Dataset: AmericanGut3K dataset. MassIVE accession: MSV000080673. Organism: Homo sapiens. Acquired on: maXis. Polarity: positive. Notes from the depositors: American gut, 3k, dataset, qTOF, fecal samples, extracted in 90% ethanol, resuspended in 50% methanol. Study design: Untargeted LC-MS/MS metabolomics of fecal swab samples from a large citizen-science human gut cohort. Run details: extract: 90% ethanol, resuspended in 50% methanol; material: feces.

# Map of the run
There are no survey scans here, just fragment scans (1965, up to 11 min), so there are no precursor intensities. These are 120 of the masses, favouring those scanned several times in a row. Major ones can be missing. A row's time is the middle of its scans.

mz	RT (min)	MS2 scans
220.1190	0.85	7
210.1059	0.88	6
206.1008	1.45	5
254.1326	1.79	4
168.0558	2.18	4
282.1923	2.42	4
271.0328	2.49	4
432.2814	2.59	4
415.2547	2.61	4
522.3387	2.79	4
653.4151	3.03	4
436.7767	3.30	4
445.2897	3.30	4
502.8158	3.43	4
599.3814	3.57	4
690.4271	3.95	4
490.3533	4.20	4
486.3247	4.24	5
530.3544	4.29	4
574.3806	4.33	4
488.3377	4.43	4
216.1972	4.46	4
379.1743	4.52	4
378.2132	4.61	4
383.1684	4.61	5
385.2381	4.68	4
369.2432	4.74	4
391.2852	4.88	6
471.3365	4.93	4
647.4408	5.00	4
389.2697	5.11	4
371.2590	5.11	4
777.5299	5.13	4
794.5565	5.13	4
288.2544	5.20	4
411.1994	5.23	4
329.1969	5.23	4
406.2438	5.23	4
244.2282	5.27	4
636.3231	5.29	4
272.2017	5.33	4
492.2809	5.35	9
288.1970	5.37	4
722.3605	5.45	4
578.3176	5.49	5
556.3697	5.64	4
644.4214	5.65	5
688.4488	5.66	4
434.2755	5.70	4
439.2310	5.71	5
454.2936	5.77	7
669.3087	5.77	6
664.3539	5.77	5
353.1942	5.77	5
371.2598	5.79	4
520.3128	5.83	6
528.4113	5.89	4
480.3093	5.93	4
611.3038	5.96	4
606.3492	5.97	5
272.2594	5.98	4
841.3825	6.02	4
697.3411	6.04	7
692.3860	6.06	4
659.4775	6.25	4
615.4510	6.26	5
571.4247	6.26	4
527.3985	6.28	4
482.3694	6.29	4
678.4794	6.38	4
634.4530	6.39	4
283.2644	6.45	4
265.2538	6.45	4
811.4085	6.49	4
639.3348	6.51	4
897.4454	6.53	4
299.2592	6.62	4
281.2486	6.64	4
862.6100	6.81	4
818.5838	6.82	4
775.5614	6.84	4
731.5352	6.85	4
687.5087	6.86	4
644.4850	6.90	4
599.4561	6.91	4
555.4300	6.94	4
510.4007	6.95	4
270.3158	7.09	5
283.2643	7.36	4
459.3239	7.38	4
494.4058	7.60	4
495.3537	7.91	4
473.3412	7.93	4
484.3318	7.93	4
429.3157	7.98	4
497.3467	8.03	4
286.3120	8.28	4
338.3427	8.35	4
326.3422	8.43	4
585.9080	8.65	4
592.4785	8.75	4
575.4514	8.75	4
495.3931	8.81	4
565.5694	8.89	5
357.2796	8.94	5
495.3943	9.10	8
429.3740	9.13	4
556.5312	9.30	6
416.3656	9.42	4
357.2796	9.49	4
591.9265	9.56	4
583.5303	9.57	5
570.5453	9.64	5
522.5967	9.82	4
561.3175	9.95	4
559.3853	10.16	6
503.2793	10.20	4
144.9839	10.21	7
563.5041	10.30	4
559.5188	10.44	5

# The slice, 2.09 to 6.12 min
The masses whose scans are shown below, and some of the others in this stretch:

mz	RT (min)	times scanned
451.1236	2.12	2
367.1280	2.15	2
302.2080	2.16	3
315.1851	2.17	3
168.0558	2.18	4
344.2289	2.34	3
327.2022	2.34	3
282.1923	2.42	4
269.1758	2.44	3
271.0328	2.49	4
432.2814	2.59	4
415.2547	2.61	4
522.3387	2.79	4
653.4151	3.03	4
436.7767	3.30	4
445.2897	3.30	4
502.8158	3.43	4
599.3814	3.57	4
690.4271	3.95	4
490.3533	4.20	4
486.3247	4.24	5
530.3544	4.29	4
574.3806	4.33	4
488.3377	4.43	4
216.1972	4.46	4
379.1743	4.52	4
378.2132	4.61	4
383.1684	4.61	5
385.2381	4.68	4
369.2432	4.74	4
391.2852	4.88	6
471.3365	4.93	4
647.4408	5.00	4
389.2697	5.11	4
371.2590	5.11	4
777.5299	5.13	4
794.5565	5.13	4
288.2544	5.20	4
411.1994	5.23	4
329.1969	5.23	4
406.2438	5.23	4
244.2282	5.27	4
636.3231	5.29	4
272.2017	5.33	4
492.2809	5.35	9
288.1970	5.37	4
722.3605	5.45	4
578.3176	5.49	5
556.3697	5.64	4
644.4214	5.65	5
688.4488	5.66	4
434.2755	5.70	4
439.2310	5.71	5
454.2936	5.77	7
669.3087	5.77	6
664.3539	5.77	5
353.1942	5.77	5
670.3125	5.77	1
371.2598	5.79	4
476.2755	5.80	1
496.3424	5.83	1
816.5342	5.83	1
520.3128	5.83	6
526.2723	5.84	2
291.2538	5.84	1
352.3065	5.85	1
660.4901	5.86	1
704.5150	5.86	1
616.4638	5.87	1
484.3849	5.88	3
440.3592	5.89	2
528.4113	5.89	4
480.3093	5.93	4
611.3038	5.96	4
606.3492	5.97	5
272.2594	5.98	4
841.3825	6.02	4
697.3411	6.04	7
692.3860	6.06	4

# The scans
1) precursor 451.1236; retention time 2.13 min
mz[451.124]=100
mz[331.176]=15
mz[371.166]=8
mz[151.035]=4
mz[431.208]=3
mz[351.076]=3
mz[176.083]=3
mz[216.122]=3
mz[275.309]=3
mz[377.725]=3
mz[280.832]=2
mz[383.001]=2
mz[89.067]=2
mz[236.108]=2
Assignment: Neutral losses: SO3 to 371.166.

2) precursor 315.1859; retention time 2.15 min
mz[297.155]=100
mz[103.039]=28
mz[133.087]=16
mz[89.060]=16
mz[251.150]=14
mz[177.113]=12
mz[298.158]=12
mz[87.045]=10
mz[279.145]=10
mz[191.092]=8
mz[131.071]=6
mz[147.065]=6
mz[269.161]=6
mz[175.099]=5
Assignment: Probably not a sample metabolite as such: magnesium adduct ion, MgC15H31O3S+.

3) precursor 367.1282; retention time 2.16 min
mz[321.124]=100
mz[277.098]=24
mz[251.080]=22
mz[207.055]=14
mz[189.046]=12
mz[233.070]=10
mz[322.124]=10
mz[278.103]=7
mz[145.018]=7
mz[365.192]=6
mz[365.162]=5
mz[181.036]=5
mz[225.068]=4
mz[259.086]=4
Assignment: Ion formula probably C20H19N2O5+. This scan alone may not settle the call.
Peak assignments:
m/z 321.124 C19H17N2O3+ (loss of CH2O2)
m/z 277.098 C17H13N2O2+ (loss of C3H6O3)
m/z 251.080 C15H11N2O2+
m/z 233.070 C15H9N2O+
m/z 207.055 C13H7N2O+

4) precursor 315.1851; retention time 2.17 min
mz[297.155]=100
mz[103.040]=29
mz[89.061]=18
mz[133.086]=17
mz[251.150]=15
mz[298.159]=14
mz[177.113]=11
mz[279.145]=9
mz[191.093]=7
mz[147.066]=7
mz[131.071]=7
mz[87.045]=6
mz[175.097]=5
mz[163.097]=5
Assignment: Probably not a sample metabolite as such: magnesium adduct ion, MgC15H31O3S+.

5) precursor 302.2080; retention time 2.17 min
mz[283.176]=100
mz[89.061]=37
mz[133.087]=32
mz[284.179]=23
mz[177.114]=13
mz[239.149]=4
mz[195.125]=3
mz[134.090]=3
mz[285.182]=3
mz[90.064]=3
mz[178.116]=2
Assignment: Probably not a sample metabolite as such: magnesium adduct ion, MgC16H31O2Na+.

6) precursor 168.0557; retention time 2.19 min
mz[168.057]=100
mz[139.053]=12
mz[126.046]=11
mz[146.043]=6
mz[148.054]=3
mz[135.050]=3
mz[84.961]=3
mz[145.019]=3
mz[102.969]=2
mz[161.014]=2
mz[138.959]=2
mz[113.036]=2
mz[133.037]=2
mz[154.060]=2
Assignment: Neutral losses: C2H2O to 126.046.

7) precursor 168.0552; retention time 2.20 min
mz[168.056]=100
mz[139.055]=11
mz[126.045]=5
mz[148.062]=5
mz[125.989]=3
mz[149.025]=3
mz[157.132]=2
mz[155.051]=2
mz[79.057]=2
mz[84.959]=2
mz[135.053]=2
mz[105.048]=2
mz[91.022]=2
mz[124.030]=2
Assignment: Neutral losses: C2H2O to 126.045.

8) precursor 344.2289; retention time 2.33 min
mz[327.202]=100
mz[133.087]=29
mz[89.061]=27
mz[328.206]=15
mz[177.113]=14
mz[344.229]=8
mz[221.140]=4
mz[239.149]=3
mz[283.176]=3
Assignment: Likely heptaethylene glycol, OCCOCCOCCOCCOCCOCCOCCO (C14H30O8, [M+NH4]+). Class: Organooxygen compounds. This scan alone may not settle the call.
Peak assignments:
m/z 344.229 C14H34NO8+ (precursor)
m/z 327.202 C14H31O8+ (loss of NH3)
Possible structures for C14H30O8 [M+NH4]+ (probability):
heptaethylene glycol, OCCOCCOCCOCCOCCOCCOCCO 89%
something else 11%

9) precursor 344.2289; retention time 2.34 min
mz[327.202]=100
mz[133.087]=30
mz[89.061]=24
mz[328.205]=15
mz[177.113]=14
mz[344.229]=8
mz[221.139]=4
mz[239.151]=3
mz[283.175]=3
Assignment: Likely heptaethylene glycol, OCCOCCOCCOCCOCCOCCOCCO (C14H30O8, [M+NH4]+). This scan alone may not settle the call.
Peak assignments:
m/z 344.229 C14H34NO8+ (precursor)
m/z 327.202 C14H31O8+ (loss of NH3)
Possible structures for C14H30O8 [M+NH4]+ (probability):
heptaethylene glycol, OCCOCCOCCOCCOCCOCCOCCO 89%
something else 11%

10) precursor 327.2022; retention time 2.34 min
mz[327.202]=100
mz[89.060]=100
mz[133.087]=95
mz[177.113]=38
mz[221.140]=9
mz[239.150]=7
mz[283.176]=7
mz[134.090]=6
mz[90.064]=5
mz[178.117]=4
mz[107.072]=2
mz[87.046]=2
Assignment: Elutes with scan 8, and the two masses fit one molecule, C14H30O8, as [M+NH4]+ there and [M+H]+ here. So this ion is probably C14H31O8+.

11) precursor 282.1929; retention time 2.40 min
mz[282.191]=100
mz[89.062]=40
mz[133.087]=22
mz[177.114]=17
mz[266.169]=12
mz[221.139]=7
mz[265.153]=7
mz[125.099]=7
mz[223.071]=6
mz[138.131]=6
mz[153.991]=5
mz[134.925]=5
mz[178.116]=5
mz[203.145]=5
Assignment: Ion formula probably C12H28NO6+. This scan alone may not settle the call.

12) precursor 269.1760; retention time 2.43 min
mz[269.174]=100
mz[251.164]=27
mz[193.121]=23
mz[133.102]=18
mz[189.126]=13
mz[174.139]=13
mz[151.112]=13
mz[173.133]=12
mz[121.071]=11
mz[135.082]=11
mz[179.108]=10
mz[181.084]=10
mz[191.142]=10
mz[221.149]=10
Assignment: Ion formula probably C15H25O4+.

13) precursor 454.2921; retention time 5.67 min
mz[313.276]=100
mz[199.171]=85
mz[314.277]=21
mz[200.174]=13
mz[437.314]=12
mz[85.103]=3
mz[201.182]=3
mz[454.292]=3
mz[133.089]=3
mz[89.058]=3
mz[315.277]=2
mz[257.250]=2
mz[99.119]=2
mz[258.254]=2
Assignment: lysophosphatidylethanolamine; LPE 16:0; C21H44NO7P; [M+H]+. The spectrum gives chain length, not branching or attachment site.

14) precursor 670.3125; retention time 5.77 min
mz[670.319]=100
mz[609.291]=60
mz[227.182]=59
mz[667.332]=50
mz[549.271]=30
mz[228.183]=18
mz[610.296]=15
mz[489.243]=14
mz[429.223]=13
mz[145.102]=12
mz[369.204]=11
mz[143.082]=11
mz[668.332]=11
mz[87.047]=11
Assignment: Ion formula probably C31H50NaO14+. What was isolated is the M+1 isotope of that ion.

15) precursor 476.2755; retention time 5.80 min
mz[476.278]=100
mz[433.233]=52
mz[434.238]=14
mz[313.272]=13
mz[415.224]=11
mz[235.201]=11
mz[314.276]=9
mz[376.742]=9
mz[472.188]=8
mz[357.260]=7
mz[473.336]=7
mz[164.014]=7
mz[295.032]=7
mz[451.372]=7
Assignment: Appears at about the same time as scan 13, and the two masses fit one molecule, C21H44NO7P, as [M+H]+ there and [M+Na]+ here. Without that clue: Unassigned.

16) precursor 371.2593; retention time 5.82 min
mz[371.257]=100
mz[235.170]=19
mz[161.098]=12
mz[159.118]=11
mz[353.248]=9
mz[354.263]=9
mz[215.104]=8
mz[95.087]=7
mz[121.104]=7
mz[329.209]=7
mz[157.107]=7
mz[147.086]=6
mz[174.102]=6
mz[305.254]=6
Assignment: Ion formula probably C24H35O3+.

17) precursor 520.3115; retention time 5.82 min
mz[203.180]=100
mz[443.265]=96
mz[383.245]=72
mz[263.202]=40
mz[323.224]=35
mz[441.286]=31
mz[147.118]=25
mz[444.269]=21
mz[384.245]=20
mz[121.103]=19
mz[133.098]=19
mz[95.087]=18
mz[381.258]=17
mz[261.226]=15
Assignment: Composition C25H46NO10+; not identified further. This scan alone may not settle the call.
Peak assignments:
m/z 443.265 C23H39O8+ (loss of C2H7NO2)
m/z 441.286 C24H41O7+ (loss of CH5NO3)
m/z 383.245 C24H33NO3+•
m/z 323.224 C22H29NO+•
m/z 263.202 C17H27O2+
m/z 203.180 C15H23+

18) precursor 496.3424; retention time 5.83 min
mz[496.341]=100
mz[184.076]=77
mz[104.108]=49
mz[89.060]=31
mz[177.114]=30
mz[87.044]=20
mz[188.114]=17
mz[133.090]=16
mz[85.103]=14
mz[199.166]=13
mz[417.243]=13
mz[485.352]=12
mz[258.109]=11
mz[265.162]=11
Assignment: Composition C24H51NO7P+; not identified further. This scan alone may not settle the call.
Peak assignments:
m/z 496.341 C24H51NO7P+ (precursor)
m/z 258.109 C8H21NO6P+
m/z 184.076 C12H10NO+
m/z 87.044 C4H7O2+

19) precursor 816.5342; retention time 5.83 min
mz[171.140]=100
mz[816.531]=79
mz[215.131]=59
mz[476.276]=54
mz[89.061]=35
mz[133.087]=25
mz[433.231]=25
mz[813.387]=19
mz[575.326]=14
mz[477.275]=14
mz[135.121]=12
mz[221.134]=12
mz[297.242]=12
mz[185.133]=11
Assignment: Composition C39H78NO16+; not identified further. This scan alone may not settle the call.

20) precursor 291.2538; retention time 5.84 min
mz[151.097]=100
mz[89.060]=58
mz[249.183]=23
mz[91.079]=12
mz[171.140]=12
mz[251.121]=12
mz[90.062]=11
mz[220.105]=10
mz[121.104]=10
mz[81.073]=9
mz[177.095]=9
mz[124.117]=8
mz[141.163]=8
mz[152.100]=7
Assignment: Ion C16H35O4+, likely [M+H]+ of C16H34O4; structure open. This scan alone may not settle the call.
Peak assignments:
m/z 151.097 C6H15O4+
m/z 141.163 C10H21+
Possible structures for C16H34O4 [M+H]+ (probability):
2-[2-(2-decoxyethoxy)ethoxy]ethanol, CCCCCCCCCCOCCOCCOCCO 24%
something else 76%

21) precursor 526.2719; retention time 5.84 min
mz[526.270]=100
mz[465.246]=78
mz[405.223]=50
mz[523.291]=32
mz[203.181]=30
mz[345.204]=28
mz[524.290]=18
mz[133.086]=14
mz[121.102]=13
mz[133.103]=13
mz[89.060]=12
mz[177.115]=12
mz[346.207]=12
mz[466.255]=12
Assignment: Small ions: 89.060 C4H9O2+. Often a marker: 89.060 (polyethylene glycol unit); isomers are possible.

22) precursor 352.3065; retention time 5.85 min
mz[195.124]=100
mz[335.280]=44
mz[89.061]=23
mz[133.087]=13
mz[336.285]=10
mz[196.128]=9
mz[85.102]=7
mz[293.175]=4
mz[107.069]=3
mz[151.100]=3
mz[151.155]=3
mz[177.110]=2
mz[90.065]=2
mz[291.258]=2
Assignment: Ion formula probably C18H42NO5+. This scan alone may not settle the call.

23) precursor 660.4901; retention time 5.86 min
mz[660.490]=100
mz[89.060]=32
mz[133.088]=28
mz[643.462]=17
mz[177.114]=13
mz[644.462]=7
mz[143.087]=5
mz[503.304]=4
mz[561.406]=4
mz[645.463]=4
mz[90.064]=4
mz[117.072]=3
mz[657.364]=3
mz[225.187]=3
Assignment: Ion formula probably C32H70NO12+. Class: Organooxygen compounds.
Peak assignments:
m/z 660.490 C32H70NO12+ (precursor)
m/z 643.462 C32H67O12+ (loss of NH3)
m/z 503.304 C22H47O12+
m/z 89.060 C4H9O2+

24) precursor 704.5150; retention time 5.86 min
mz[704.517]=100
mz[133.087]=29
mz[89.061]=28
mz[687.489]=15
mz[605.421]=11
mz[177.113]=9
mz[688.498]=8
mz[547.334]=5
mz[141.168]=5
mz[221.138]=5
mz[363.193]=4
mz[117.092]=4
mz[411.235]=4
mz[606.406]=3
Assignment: Ion formula probably C34H74NO13+. This scan alone may not settle the call.

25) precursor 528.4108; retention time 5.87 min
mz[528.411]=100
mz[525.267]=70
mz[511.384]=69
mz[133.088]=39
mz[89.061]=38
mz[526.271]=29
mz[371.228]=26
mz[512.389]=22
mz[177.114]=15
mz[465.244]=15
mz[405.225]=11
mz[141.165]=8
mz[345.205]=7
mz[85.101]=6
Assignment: Composition C26H58NO9+; not identified further.

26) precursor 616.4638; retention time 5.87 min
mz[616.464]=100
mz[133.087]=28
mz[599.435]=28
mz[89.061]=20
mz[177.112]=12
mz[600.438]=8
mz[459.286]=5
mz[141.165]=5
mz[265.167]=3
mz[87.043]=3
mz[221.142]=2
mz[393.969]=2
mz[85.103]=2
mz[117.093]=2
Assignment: Ion C30H66NO11+, likely [M+NH4]+ of C30H62O11; structure open. This scan alone may not settle the call.
Peak assignments:
m/z 616.464 C30H66NO11+ (precursor)
m/z 599.435 C30H63O11+ (loss of NH3)
m/z 87.043 C4H7O2+
Possible structures for C30H62O11 [M+NH4]+ (probability):
CCCCCCCCCCOCCOCCOCCOCCOCCOCCOCCOCCOCCOCCO 13%
something else 87%

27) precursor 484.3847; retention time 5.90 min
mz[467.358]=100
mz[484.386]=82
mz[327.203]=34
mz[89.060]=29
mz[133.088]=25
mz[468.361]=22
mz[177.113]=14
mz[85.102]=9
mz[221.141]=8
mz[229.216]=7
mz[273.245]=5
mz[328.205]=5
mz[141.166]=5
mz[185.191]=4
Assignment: Ion formula probably C24H54NO8+. This scan alone may not settle the call.
Peak assignments:
m/z 484.386 C24H54NO8+ (precursor)
m/z 467.358 C24H51O8+ (loss of NH3)
m/z 229.216 C14H29O2+
m/z 89.060 C4H9O2+

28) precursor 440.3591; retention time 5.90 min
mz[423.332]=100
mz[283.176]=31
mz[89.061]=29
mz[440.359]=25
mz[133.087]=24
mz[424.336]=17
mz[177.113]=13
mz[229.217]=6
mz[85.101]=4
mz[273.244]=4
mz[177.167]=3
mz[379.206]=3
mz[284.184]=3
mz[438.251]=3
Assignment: Tentatively CCCCCCCCCCOCCOCCOCCOCCOCCOCCO or a related isomer (C22H46O7, [M+NH4]+).
Peak assignments:
m/z 440.359 C22H50NO7+ (precursor)
m/z 423.332 C22H47O7+ (loss of NH3)
m/z 283.176 C12H27O7+
m/z 229.217 C14H29O2+

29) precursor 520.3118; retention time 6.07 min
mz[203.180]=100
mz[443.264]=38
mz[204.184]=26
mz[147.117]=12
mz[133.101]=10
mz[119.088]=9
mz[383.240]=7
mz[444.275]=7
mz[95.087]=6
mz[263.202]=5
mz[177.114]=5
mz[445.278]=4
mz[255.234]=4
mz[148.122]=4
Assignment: Ion formula probably C25H46NO10+.
Peak assignments:
m/z 445.278 C23H41O8+ (loss of C2H5NO2)
m/z 443.264 C23H39O8+ (loss of C2H7NO2)
m/z 383.240 C21H35O6+
m/z 203.180 C15H23+
m/z 147.117 C11H15+

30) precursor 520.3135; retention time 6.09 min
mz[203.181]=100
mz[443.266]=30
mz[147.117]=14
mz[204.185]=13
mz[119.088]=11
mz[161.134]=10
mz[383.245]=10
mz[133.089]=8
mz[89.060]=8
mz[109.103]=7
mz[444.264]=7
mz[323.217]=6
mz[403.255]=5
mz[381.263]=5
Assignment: Composition C25H46NO10+; not identified further. This scan alone may not settle the call.

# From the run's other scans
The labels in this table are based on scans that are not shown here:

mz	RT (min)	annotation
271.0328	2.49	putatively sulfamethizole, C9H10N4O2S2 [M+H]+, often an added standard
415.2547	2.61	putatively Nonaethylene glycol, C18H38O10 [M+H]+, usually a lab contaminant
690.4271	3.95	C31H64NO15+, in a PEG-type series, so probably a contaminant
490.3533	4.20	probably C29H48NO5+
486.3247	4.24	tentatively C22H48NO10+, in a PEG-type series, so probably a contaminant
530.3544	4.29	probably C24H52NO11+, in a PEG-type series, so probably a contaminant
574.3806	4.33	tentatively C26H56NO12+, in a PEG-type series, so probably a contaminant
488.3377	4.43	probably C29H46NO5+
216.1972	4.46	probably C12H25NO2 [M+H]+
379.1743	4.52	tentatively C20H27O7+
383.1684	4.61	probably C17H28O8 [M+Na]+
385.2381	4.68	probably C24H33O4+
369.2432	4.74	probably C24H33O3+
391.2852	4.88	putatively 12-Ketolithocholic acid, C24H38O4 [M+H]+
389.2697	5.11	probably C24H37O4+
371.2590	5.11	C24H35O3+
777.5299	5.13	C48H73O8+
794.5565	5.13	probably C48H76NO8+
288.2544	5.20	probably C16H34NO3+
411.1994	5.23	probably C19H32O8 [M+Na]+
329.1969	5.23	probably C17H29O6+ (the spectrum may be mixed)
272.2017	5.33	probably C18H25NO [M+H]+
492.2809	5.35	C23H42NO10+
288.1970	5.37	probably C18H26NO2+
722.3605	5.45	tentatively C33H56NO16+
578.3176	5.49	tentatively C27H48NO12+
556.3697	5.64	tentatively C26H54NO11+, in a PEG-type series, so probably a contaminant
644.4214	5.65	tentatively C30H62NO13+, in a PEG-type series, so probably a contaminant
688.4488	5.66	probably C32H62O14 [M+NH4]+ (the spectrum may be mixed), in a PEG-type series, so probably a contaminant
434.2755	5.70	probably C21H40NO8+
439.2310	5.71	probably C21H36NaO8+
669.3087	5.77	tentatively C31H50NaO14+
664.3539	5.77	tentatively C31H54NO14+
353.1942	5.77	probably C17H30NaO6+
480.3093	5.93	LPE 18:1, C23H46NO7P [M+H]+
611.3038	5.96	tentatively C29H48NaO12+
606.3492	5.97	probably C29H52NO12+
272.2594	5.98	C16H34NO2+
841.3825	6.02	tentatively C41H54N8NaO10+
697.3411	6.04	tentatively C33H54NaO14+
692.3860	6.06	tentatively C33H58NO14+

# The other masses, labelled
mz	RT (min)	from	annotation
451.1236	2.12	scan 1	not assigned
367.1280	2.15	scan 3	tentatively C20H19N2O5+
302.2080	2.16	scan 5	probably a magnesium adduct ion
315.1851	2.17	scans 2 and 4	probably a magnesium adduct ion
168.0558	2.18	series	likely an ethoxylated polymer, one of a series 44.026 Da apart in neutral mass
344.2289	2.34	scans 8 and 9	likely heptaethylene glycol, C14H30O8 [M+NH4]+, usually a lab contaminant
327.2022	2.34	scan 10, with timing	probably [M+H]+ of the molecule that gives 344.2289 (likely heptaethylene glycol), usually a lab contaminant
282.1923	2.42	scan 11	tentatively C12H28NO6+
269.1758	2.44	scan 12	tentatively C15H25O4+
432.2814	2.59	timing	probably [M+NH4]+ of the molecule that gives 415.2547 (putatively Nonaethylene glycol), usually a lab contaminant
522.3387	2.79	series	likely an ethoxylated polymer, one of a series 44.026 Da apart in neutral mass
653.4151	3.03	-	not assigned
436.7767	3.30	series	likely an ethoxylated polymer, one of a series 44.026 Da apart in neutral mass
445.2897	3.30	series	likely an ethoxylated polymer, one of a series 44.026 Da apart in neutral mass
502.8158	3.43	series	likely an ethoxylated polymer, one of a series 44.026 Da apart in neutral mass
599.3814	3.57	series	likely an ethoxylated polymer, one of a series 44.026 Da apart in neutral mass
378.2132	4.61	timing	probably [M+NH4]+ of the molecule that gives 383.1684 (C17H28O8)
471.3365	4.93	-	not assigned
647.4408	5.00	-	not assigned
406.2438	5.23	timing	probably [M+NH4]+ of the molecule that gives 411.1994 (C19H32O8)
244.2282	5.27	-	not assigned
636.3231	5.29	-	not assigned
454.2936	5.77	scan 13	LPE 16:0, C21H44NO7P [M+H]+
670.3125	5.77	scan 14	perhaps an isotope peak of C31H50NaO14+
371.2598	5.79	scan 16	tentatively C24H35O3+
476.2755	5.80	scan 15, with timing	probably [M+Na]+ of the molecule that gives 454.2936 (LPE 16:0)
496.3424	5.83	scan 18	probably C24H51NO7P+
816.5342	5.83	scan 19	probably C39H78NO16+
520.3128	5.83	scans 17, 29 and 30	probably C25H46NO10+
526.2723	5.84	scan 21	not assigned
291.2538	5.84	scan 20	probably C16H34O4 [M+H]+
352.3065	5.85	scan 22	tentatively C18H42NO5+, in a PEG-type series, so probably a contaminant
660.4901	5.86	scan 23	tentatively C32H70NO12+, in a PEG-type series, so probably a contaminant
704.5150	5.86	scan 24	tentatively C34H74NO13+, in a PEG-type series, so probably a contaminant
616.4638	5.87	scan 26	probably C30H62O11 [M+NH4]+, in a PEG-type series, so probably a contaminant
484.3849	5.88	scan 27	tentatively C24H54NO8+, in a PEG-type series, so probably a contaminant
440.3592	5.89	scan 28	tentatively CCCCCCCCCCOCCOCCOCCOCCOCCOCCO or an isomer, C22H46O7 [M+NH4]+, usually a lab contaminant
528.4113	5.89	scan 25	probably C26H58NO9+, in a PEG-type series, so probably a contaminant

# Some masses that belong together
- At 2.34 min, 2 masses probably come from one molecule, likely heptaethylene glycol (C14H30O8), usually a lab contaminant: 344.2289 [M+NH4]+ and 327.2022 [M+H]+.
- At 2.61 min, 2 masses probably come from one molecule, putatively Nonaethylene glycol (C18H38O10), usually a lab contaminant: 415.2547 [M+H]+ and 432.2814 [M+NH4]+.
- At 4.61 min, 2 masses probably come from one molecule, C17H28O8: 383.1684 [M+Na]+ and 378.2132 [M+NH4]+.
- At 5.23 min, 2 masses probably come from one molecule, C19H32O8: 411.1994 [M+Na]+ and 406.2438 [M+NH4]+.
- At 5.77 min, 2 masses probably come from one molecule, LPE 16:0 (C21H44NO7P): 454.2936 [M+H]+ and 476.2755 [M+Na]+.